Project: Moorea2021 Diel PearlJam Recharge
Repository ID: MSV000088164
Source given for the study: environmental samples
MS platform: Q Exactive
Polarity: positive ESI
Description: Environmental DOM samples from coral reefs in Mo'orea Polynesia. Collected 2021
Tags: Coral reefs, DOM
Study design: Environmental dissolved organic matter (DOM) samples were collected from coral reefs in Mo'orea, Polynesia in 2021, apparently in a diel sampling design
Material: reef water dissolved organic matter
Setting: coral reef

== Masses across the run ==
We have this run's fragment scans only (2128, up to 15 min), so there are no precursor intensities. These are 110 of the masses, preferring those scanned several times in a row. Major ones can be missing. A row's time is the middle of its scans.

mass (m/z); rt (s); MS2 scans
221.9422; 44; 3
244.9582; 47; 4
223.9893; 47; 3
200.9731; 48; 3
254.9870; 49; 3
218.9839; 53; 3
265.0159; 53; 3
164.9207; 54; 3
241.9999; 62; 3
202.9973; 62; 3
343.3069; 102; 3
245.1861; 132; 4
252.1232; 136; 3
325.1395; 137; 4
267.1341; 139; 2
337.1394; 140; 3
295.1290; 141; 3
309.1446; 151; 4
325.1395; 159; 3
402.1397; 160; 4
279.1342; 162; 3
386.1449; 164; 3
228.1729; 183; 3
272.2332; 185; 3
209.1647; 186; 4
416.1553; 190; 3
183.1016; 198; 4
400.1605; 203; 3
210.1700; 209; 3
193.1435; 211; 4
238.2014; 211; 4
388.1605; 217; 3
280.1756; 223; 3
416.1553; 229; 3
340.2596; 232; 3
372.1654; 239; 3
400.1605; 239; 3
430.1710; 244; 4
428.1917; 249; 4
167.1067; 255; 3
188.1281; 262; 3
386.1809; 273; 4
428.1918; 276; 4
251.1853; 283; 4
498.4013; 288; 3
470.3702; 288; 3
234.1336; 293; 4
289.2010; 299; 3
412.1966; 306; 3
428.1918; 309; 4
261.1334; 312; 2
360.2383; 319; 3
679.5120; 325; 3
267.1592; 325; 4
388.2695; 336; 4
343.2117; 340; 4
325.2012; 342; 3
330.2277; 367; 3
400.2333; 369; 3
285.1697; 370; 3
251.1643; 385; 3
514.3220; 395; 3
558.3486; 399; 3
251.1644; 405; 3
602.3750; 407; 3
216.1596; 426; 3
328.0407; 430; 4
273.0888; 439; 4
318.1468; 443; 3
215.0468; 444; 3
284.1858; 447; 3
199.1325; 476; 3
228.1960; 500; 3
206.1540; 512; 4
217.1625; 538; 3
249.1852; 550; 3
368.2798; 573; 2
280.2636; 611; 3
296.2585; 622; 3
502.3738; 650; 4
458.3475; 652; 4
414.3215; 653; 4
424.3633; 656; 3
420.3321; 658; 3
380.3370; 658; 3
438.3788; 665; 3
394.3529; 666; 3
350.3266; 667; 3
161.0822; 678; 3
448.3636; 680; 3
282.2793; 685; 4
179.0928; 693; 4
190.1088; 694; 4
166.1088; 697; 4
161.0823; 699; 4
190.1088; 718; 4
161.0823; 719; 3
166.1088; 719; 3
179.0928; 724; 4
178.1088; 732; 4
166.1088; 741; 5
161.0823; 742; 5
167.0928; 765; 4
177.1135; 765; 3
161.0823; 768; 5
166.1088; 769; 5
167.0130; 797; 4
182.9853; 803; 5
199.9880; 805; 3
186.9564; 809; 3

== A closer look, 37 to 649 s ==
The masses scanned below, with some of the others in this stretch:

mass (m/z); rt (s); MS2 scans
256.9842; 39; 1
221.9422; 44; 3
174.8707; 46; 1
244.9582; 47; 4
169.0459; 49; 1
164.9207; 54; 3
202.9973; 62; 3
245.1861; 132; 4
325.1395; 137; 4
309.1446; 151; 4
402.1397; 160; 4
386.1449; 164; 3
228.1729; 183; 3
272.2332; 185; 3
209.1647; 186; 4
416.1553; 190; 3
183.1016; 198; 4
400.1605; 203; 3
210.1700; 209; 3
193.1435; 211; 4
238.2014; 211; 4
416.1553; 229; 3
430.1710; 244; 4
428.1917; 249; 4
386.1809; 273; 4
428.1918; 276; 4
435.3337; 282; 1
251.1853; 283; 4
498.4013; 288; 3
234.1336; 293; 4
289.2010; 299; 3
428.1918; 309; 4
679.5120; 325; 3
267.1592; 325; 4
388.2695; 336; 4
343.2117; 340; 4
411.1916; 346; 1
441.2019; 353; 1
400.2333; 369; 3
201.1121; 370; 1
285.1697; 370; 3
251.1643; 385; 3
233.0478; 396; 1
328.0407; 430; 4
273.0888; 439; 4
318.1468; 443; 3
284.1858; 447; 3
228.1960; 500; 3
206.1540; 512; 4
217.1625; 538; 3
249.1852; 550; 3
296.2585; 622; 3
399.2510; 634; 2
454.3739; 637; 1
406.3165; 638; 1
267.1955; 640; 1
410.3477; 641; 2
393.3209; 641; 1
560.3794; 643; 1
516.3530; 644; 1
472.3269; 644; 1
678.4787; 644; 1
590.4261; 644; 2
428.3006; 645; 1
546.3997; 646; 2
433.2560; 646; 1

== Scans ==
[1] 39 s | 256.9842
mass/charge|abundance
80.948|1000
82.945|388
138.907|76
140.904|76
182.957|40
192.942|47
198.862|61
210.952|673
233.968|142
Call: Likely inorganic or metal-containing ion. Confidence 0.80.

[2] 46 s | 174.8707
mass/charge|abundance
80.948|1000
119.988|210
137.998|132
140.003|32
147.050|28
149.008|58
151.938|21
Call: Likely inorganic or metal-containing ion. Confidence 0.80.

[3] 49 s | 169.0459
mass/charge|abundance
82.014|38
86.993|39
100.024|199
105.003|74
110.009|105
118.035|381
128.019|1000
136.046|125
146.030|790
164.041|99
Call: Probably not a sample metabolite as such: magnesium adduct ion, MgC5H9N2O3+. Confidence 0.93.

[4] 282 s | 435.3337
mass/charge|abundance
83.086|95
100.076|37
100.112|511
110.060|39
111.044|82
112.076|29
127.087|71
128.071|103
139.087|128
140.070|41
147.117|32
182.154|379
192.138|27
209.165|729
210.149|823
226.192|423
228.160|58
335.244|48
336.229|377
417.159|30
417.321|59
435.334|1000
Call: Ion C24H43N4O3+, likely [M+H]+ of C24H42N4O3; structure open. Confidence 0.74.
Peak assignments: 83.086: C6H11+; 100.076: C5H10NO+; 100.112: C6H14N+; 110.060: C6H8NO+; 111.044: C6H7O2+; 127.087: C6H11N2O+; 128.071: C6H10NO2+; 139.087: C7H11N2O+; 140.070: C7H10NO2+; 182.154: C11H20NO+; 209.165: C12H21N2O+; 210.149: C12H20NO2+; 226.192: C12H24N3O+; 228.160: C12H22NO3+; 335.244: C18H31N4O2+; 336.229: C18H30N3O3+ (loss of C6H13N); 435.334: C24H43N4O3+ (precursor)

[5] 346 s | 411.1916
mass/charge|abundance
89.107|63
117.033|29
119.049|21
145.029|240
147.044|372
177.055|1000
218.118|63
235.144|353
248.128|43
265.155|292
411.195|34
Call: Likely COc1cc(C=CC(=O)NCCCCNC(=O)C=Cc2ccc(O)cc2)ccc1O (C23H26N2O5, [M+H]+). Confidence 0.73.
Peak assignments: 89.107: C4H13N2+; 145.029: C9H5O2+; 147.044: C9H7O2+ coumaroyl acylium; 177.055: C10H9O3+ feruloyl acylium; 218.118: C13H16NO2+ (piece *CCCCNC(=O)C=Cc1ccc(O)cc1); 235.144: C13H19N2O2+ (piece *NCCCCNC(=O)C=Cc1ccc(O)cc1); 248.128: C14H18NO3+ (piece *CCCCNC(=O)C=Cc1ccc(O)c(OC)c1); 265.155: C14H21N2O3+; 411.195: C23H27N2O5+ (precursor)
Candidates for C23H26N2O5 [M+H]+, with the chance of each: COc1cc(C=CC(=O)NCCCCNC(=O)C=Cc2ccc(O)cc2)ccc1O 73%; Coumaroyl feruloylputrescine, COc1cc(C=CC(=O)N(CCCCN)C(=O)C=Cc2ccc(O)cc2)ccc1O 4%; not listed 23%

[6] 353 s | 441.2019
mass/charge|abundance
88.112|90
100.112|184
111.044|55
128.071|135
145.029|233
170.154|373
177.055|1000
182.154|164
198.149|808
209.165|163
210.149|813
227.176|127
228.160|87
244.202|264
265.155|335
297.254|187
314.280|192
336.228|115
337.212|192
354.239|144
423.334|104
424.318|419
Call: Tentatively Diferuloyl putrescine, COc1cc(C=CC(=O)NCCCCNC(=O)C=Cc2ccc(O)c(OC)c2)ccc1O or a related isomer (C24H28N2O6, [M+H]+). Confidence 0.65.
Peak assignments: 88.112: C5H14N+; 100.112: C6H14N+; 111.044: C6H7O2+; 128.071: C6H10NO2+; 145.029: C9H5O2+; 170.154: C10H20NO+; 177.055: C10H9O3+; 182.154: C11H20NO+; 198.149: C11H20NO2+; 209.165: C12H21N2O+; 210.149: C12H20NO2+; 227.176: C12H23N2O2+; 228.160: C12H22NO3+; 265.155: C14H21N2O3+
Candidates for C24H28N2O6 [M+H]+, with the chance of each: Diferuloyl putrescine, COc1cc(C=CC(=O)NCCCCNC(=O)C=Cc2ccc(O)c(OC)c2)ccc1O 43%; not listed 57%

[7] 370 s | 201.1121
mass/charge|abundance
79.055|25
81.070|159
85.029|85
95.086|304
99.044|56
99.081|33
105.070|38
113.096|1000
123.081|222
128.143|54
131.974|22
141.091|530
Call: Ion C10H17O4+, likely [M+H]+ of C10H16O4; structure open. Confidence 0.87.
Peak assignments: 81.070: C6H9+; 85.029: C4H5O2+; 95.086: C7H11+; 99.044: C5H7O2+; 113.096: C7H13O+ (loss of C3H4O3); 123.081: C8H11O+ (loss of C2H6O3); 141.091: C8H13O2+ (loss of C2H4O2)

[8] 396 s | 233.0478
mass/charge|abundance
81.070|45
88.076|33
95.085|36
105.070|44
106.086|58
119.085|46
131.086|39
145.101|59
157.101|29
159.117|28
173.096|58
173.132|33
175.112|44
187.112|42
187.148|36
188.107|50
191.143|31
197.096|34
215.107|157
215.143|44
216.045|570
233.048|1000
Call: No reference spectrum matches. No confident formula. Small ions: 105.070 C8H9+, 95.085 C7H11+, 81.070 C6H9+.

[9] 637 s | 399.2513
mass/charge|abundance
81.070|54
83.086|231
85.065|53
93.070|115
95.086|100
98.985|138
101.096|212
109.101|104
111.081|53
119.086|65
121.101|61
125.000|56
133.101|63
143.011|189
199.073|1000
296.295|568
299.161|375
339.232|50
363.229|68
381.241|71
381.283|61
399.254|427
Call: Likely Tri(butoxyethyl)phosphate, CCCCOCCOP(=O)(OCCOCCCC)OCCOCCCC (C18H39O7P, [M+H]+). Confidence 0.88. Class: Organic phosphoric acids and derivatives.
Peak assignments: 81.070: C6H9+; 83.086: C6H11+; 85.065: C5H9O+; 93.070: C7H9+; 95.086: C7H11+; 98.985: H4O4P+; 101.096: C6H13O+ (piece *CCOCCCC); 109.101: C8H13+; 111.081: C7H11O+; 119.086: C9H11+; 121.101: C9H13+; 125.000: C2H6O4P+; 133.101: C10H13+; 143.011: C2H8O5P+; 199.073: C6H16O5P+; 299.161: C12H28O6P+ (piece *OP(=O)(OCCOCCCC)OCCOCCCC); 363.229: C18H36O5P+ (loss of 2 H2O); 381.241: C18H38O6P+ (loss of H2O); 399.254: C18H40O7P+ (precursor)
Candidates for C18H39O7P [M+H]+, with the chance of each: Tri(butoxyethyl)phosphate, CCCCOCCOP(=O)(OCCOCCCC)OCCOCCCC 88%; not listed 12%

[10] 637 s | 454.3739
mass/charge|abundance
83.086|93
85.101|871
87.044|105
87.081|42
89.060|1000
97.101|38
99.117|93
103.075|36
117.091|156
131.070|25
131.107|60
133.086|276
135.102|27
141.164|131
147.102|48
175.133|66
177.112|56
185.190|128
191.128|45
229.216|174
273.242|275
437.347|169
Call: Tentatively CCCCCCCCCCCOCCOCCOCCOCCOCCOCCO or a related isomer (C23H48O7, [M+NH4]+). Confidence 0.51.
Peak assignments: 83.086: C6H11+; 85.101: C6H13+; 87.044: C4H7O2+; 87.081: C5H11O+; 89.060: C4H9O2+; 99.117: C7H15+; 117.091: C6H13O2+; 131.107: C7H15O2+; 133.086: C6H13O3+; 141.164: C10H21+; 147.102: C7H15O3+; 175.133: C9H19O3+; 177.112: C8H17O4+; 185.190: C12H25O+; 191.128: C9H19O4+; 229.216: C14H29O2+; 437.347: C23H49O7+ (loss of NH3)

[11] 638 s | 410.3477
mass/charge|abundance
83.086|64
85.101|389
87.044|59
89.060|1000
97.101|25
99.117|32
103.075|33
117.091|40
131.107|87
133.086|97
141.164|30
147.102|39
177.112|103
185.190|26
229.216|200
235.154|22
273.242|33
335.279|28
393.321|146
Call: Tentatively 2-[2-[2-[2-(2-undecoxyethoxy)ethoxy]ethoxy]ethoxy]ethanol, CCCCCCCCCCCOCCOCCOCCOCCOCCO or a related isomer (C21H44O6, [M+NH4]+). Confidence 0.51.
Peak assignments: 83.086: C6H11+; 85.101: C6H13+; 87.044: C4H7O2+; 131.107: C7H15O2+; 393.321: C21H45O6+ (loss of NH3)

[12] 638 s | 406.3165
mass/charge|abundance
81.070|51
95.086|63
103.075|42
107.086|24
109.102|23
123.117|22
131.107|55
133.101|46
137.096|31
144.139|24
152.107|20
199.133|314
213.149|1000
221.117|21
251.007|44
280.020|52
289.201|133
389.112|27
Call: Ion C21H44NO6+, likely [M+NH4]+ of C21H40O6; structure open. Confidence 0.72.
Peak assignments: 81.070: C6H9+; 95.086: C7H11+; 103.075: C5H11O2+; 131.107: C7H15O2+; 133.101: C10H13+; 199.133: C11H19O3+; 213.149: C12H21O3+; 289.201: C15H29O5+

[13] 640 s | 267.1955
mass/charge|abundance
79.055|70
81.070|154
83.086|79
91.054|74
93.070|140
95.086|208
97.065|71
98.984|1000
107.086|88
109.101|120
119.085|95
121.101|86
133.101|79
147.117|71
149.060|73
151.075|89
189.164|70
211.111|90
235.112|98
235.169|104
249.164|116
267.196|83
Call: Ion formula C16H27O3+; adduct and structure open.

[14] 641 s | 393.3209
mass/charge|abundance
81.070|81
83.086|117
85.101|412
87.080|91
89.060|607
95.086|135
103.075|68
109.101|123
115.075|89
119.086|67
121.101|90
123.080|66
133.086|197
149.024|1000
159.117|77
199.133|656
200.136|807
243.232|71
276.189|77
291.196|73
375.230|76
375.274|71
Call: Appears at about the same time as scan 11, and the two masses fit one molecule, C21H44O6, as [M+NH4]+ there and [M+H]+ here. That would make the ion C21H45O6+.
Peak assignments: 81.070: C6H9+; 83.086: C6H11+; 85.101: C6H13+; 87.080: C5H11O+; 95.086: C7H11+; 103.075: C5H11O2+; 109.101: C8H13+; 115.075: C6H11O2+; 119.086: C9H11+; 121.101: C9H13+; 123.080: C8H11O+; 159.117: C12H15+; 199.133: C11H19O3+; 243.232: C15H31O2+

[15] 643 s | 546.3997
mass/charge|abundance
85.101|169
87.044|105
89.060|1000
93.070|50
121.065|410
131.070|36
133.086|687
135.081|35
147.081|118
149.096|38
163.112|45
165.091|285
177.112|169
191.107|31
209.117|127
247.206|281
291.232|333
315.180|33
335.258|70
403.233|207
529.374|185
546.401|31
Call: Tentatively CCCCCCCCCc1ccc(OCCOCCOCCOCCOCCOCCOCCO)cc1 or a related isomer (C29H52O8, [M+NH4]+). Confidence 0.52.
Peak assignments: 85.101: C6H13+; 87.044: C4H7O2+; 93.070: C7H9+; 121.065: C8H9O+; 147.081: C10H11O+; 163.112: C11H15O+; 165.091: C10H13O2+; 209.117: C12H17O3+; 247.206: C17H27O+; 291.232: C19H31O2+; 403.233: C20H35O8+; 529.374: C29H53O8+ (loss of NH3); 546.401: C29H56NO8+ (precursor)
Candidates for C29H52O8 [M+NH4]+, with the chance of each: CCCCCCCCCc1ccc(OCCOCCOCCOCCOCCOCCOCCO)cc1 22%; CCCCCCC(C)(C)c1ccc(OCCOCCOCCOCCOCCOCCOCCO)cc1 18%; not listed 60%

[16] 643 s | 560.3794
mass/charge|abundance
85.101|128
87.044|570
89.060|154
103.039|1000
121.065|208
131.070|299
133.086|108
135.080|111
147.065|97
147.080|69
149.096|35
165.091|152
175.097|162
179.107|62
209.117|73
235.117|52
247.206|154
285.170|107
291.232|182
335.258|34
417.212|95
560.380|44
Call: Tentatively CCCCCCCCCc1ccc(OCCOCCOCCOCCOCCOCCOCC(=O)O)cc1 or a related isomer (C29H50O9, [M+NH4]+). Confidence 0.52.
Peak assignments: 85.101: C6H13+; 87.044: C4H7O2+; 89.060: C4H9O2+; 103.039: C4H7O3+; 121.065: C8H9O+; 131.070: C6H11O3+; 133.086: C6H13O3+; 135.080: C9H11O+; 147.065: C6H11O4+; 147.080: C10H11O+; 165.091: C10H13O2+; 175.097: C8H15O4+; 179.107: C11H15O2+; 209.117: C12H17O3+; 235.117: C10H19O6+; 247.206: C17H27O+; 285.170: C15H25O5+; 291.232: C19H31O2+; 417.212: C20H33O9+; 560.380: C29H54NO9+ (precursor)
Candidates for C29H50O9 [M+NH4]+, with the chance of each: CCCCCCCCCc1ccc(OCCOCCOCCOCCOCCOCCOCC(=O)O)cc1 36%; CCC(C)CCC(CC)c1ccc(OCCOCCOCCOCCOCCOCCOCC(=O)O)cc1 8%; not listed 56%

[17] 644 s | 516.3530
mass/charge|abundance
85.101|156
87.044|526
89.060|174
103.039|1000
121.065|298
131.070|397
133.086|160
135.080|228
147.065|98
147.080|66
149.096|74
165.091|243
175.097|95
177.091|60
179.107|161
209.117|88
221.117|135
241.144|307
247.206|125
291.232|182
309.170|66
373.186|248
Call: Tentatively CCCCCCCCCc1ccc(OCCOCCOCCOCCOCCOCC(=O)O)cc1 or a related isomer (C27H46O8, [M+NH4]+). Confidence 0.52.
Peak assignments: 85.101: C6H13+; 87.044: C4H7O2+; 103.039: C4H7O3+; 121.065: C8H9O+; 131.070: C6H11O3+; 135.080: C9H11O+; 147.065: C6H11O4+; 147.080: C10H11O+; 149.096: C10H13O+; 165.091: C10H13O2+; 175.097: C8H15O4+; 177.091: C11H13O2+; 179.107: C11H15O2+; 209.117: C12H17O3+; 221.117: C13H17O3+; 241.144: C13H21O4+; 247.206: C17H27O+; 291.232: C19H31O2+; 373.186: C18H29O8+
Candidates for C27H46O8 [M+NH4]+, with the chance of each: CCCCCCCCCc1ccc(OCCOCCOCCOCCOCCOCC(=O)O)cc1 42%; CCC(C)CCC(CC)c1ccc(OCCOCCOCCOCCOCCOCC(=O)O)cc1 8%; not listed 50%

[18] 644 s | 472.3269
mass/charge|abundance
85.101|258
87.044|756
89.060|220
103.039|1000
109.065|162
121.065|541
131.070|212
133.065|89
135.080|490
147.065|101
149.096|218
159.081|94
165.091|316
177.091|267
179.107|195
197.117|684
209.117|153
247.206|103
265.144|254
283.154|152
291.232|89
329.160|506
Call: Tentatively CCCCCCCCCc1ccc(OCCOCCOCCOCCOCC(=O)O)cc1 or a related isomer (C25H42O7, [M+NH4]+). Confidence 0.52.
Peak assignments: 85.101: C6H13+; 87.044: C4H7O2+; 103.039: C4H7O3+; 109.065: C7H9O+; 121.065: C8H9O+; 131.070: C6H11O3+; 133.065: C9H9O+; 135.080: C9H11O+; 147.065: C6H11O4+; 149.096: C10H13O+; 159.081: C11H11O+; 165.091: C10H13O2+; 177.091: C11H13O2+; 179.107: C11H15O2+; 197.117: C11H17O3+; 209.117: C12H17O3+; 247.206: C17H27O+; 283.154: C15H23O5+; 291.232: C19H31O2+; 329.160: C16H25O7+
Candidates for C25H42O7 [M+NH4]+, with the chance of each: CCCCCCCCCc1ccc(OCCOCCOCCOCCOCC(=O)O)cc1 21%; CCC(C)CCC(CC)c1ccc(OCCOCCOCCOCCOCC(=O)O)cc1 9%; CCCCCCC(C)(C)c1ccc(OCCOCCOCCOCCOCC(=O)O)cc1 (in silico) 5%; not listed 65%

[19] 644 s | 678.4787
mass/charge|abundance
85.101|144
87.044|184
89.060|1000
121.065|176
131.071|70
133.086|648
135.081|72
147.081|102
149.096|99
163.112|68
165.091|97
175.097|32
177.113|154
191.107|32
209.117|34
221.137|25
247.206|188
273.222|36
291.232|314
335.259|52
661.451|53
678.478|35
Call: Tentatively CCCCCCCCCc1ccc(OCCOCCOCCOCCOCCOCCOCCOCCOCCOCCO)cc1 or a related isomer (C35H64O11, [M+NH4]+). Confidence 0.52.
Peak assignments: 85.101: C6H13+; 87.044: C4H7O2+; 89.060: C4H9O2+; 121.065: C8H9O+; 131.071: C6H11O3+; 133.086: C6H13O3+; 135.081: C9H11O+; 147.081: C10H11O+; 149.096: C10H13O+; 163.112: C11H15O+; 165.091: C10H13O2+; 177.113: C8H17O4+; 247.206: C17H27O+; 291.232: C19H31O2+; 335.259: C21H35O3+; 661.451: C35H65O11+ (loss of NH3); 678.478: C35H68NO11+ (precursor)
Candidates for C35H64O11 [M+NH4]+, with the chance of each: CCCCCCCCCc1ccc(OCCOCCOCCOCCOCCOCCOCCOCCOCCOCCO)cc1 18%; CCCCCCC(C)(C)c1ccc(OCCOCCOCCOCCOCCOCCOCCOCCOCCOCCO)cc1 14%; CC(C)CC(C)CC(C)c1ccc(OCCOCCOCCOCCOCCOCCOCCOCCOCCOCCO)cc1 6%; not listed 62%

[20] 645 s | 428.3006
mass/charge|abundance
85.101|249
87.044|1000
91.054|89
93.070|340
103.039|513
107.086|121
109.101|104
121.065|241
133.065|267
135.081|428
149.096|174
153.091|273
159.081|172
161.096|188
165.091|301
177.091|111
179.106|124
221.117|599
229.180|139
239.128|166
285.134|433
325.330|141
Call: Tentatively 2-[2-[2-[2-(4-nonylphenoxy)ethoxy]ethoxy]ethoxy]acetic acid, CCCCCCCCCc1ccc(OCCOCCOCCOCC(=O)O)cc1 or a related isomer (C23H38O6, [M+NH4]+). Confidence 0.51.
Peak assignments: 85.101: C6H13+; 87.044: C4H7O2+; 91.054: C7H7+; 93.070: C7H9+; 103.039: C4H7O3+; 107.086: C8H11+; 109.101: C8H13+; 121.065: C8H9O+; 133.065: C9H9O+; 135.081: C9H11O+; 149.096: C10H13O+; 153.091: C9H13O2+; 159.081: C11H11O+; 161.096: C11H13O+; 165.091: C10H13O2+; 177.091: C11H13O2+; 179.106: C11H15O2+; 221.117: C13H17O3+; 229.180: C13H25O3+; 239.128: C13H19O4+; 285.134: C14H21O6+
Candidates for C23H38O6 [M+NH4]+, with the chance of each: 2-[2-[2-[2-(4-nonylphenoxy)ethoxy]ethoxy]ethoxy]acetic acid, CCCCCCCCCc1ccc(OCCOCCOCCOCC(=O)O)cc1 13%; CCC(C)CCC(CC)c1ccc(OCCOCCOCCOCC(=O)O)cc1 4%; not listed 83%

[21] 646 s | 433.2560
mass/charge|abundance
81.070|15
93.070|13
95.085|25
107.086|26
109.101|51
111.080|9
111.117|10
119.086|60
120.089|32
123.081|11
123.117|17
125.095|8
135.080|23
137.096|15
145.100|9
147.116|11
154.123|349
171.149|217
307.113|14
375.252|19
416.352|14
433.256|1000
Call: Appears at about the same time as scan 20, and together they fit one molecule, C23H38O6, as [M+NH4]+ there and [M+Na]+ here. The ion is then C23H38NaO6+.

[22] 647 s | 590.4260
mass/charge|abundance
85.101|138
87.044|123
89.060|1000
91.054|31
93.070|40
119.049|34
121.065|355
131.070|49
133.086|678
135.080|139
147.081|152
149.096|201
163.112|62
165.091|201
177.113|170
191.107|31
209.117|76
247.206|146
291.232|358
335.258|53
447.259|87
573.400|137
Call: Tentatively CCCCCCCCCc1ccc(OCCOCCOCCOCCOCCOCCOCCOCCO)cc1 or a related isomer (C31H56O9, [M+NH4]+). Confidence 0.52.
Peak assignments: 85.101: C6H13+; 87.044: C4H7O2+; 121.065: C8H9O+; 131.070: C6H11O3+; 135.080: C9H11O+; 147.081: C10H11O+; 149.096: C10H13O+; 163.112: C11H15O+; 165.091: C10H13O2+; 209.117: C12H17O3+; 247.206: C17H27O+; 291.232: C19H31O2+; 447.259: C22H39O9+; 573.400: C31H57O9+ (loss of NH3)
Candidates for C31H56O9 [M+NH4]+, with the chance of each: CCCCCCCCCc1ccc(OCCOCCOCCOCCOCCOCCOCCOCCO)cc1 30%; CCCCCCC(C)(C)c1ccc(OCCOCCOCCOCCOCCOCCOCCOCCO)cc1 20%; not listed 50%

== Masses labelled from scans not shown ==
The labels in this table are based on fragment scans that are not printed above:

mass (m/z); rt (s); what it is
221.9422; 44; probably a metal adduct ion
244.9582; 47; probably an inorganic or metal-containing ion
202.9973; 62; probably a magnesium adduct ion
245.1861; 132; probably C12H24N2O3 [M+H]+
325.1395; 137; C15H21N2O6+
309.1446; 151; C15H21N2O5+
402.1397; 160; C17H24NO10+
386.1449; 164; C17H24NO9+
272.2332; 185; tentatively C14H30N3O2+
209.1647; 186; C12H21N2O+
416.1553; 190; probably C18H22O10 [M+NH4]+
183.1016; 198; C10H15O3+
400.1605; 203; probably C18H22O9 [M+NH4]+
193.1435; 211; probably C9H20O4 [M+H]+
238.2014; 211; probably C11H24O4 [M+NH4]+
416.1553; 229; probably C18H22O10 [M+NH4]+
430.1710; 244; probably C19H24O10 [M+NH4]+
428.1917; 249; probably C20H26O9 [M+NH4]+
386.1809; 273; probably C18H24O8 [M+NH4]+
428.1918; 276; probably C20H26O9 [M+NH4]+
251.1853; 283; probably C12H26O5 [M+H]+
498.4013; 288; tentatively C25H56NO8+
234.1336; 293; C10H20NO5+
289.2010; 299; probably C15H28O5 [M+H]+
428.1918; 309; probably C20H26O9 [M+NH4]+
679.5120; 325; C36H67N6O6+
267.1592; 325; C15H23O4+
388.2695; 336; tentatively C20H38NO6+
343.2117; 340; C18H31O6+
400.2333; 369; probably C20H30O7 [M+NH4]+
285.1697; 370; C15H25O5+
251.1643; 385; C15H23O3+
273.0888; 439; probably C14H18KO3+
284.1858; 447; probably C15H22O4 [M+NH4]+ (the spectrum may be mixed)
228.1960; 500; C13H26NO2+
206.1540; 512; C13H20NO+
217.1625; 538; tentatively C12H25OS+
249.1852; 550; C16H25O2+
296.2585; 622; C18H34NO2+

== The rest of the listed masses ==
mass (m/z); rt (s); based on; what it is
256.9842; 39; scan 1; probably an inorganic or metal-containing ion
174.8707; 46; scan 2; probably an inorganic or metal-containing ion
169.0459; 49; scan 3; probably a magnesium adduct ion
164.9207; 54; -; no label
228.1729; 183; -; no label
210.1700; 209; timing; probably [M+NH4]+ of the molecule that gives 193.1435 (C9H20O4)
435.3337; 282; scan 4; probably C24H42N4O3 [M+H]+
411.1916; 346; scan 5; likely COc1cc(C=CC(=O)NCCCCNC(=O)C=Cc2ccc(O)cc2)ccc1O, C23H26N2O5 [M+H]+
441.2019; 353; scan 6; tentatively Diferuloyl putrescine or an isomer, C24H28N2O6 [M+H]+
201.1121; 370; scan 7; probably C10H16O4 [M+H]+
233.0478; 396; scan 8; no label
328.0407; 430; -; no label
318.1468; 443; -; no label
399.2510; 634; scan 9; likely Tri(butoxyethyl)phosphate, C18H39O7P [M+H]+, usually a lab contaminant
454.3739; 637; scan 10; tentatively CCCCCCCCCCCOCCOCCOCCOCCOCCOCCO or an isomer, C23H48O7 [M+NH4]+, usually a lab contaminant
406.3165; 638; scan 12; probably C21H40O6 [M+NH4]+
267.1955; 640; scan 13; probably C16H27O3+
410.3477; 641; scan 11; tentatively 2-[2-[2-[2-(2-undecoxyethoxy)ethoxy]ethoxy]ethoxy]ethanol or an isomer, C21H44O6 [M+NH4]+, usually a lab contaminant
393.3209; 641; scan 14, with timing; probably [M+H]+ of the molecule that gives 410.3477 (C21H44O6), usually a lab contaminant
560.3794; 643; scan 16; tentatively CCCCCCCCCc1ccc(OCCOCCOCCOCCOCCOCCOCC(=O)O)cc1 or an isomer, C29H50O9 [M+NH4]+, usually a lab contaminant
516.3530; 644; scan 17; tentatively CCCCCCCCCc1ccc(OCCOCCOCCOCCOCCOCC(=O)O)cc1 or an isomer, C27H46O8 [M+NH4]+, usually a lab contaminant
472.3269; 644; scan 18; tentatively CCCCCCCCCc1ccc(OCCOCCOCCOCCOCC(=O)O)cc1 or an isomer, C25H42O7 [M+NH4]+, usually a lab contaminant
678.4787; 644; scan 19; tentatively CCCCCCCCCc1ccc(OCCOCCOCCOCCOCCOCCOCCOCCOCCOCCO)cc1 or an isomer, C35H64O11 [M+NH4]+, usually a lab contaminant
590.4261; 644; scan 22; tentatively CCCCCCCCCc1ccc(OCCOCCOCCOCCOCCOCCOCCOCCO)cc1 or an isomer, C31H56O9 [M+NH4]+, usually a lab contaminant
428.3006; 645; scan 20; tentatively 2-[2-[2-[2-(4-nonylphenoxy)ethoxy]ethoxy]ethoxy]acetic acid or an isomer, C23H38O6 [M+NH4]+, usually a lab contaminant
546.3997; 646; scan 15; tentatively CCCCCCCCCc1ccc(OCCOCCOCCOCCOCCOCCOCCO)cc1 or an isomer, C29H52O8 [M+NH4]+, usually a lab contaminant
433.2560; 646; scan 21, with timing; probably [M+Na]+ of the molecule that gives 428.3006 (C23H38O6), usually a lab contaminant

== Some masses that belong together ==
- At 211 s, 2 masses probably come from one molecule, C9H20O4: 193.1435 [M+H]+ and 210.1700 [M+NH4]+.
- At 641 s, 2 masses probably come from one molecule, tentatively 2-[2-[2-[2-(2-undecoxyethoxy)ethoxy]ethoxy]ethoxy]ethanol or an isomer (C21H44O6), usually a lab contaminant: 410.3477 [M+NH4]+ and 393.3209 [M+H]+.
- At 645 s, 2 masses probably come from one molecule, tentatively 2-[2-[2-[2-(4-nonylphenoxy)ethoxy]ethoxy]ethoxy]acetic acid or an isomer (C23H38O6), usually a lab contaminant: 428.3006 [M+NH4]+ and 433.2560 [M+Na]+.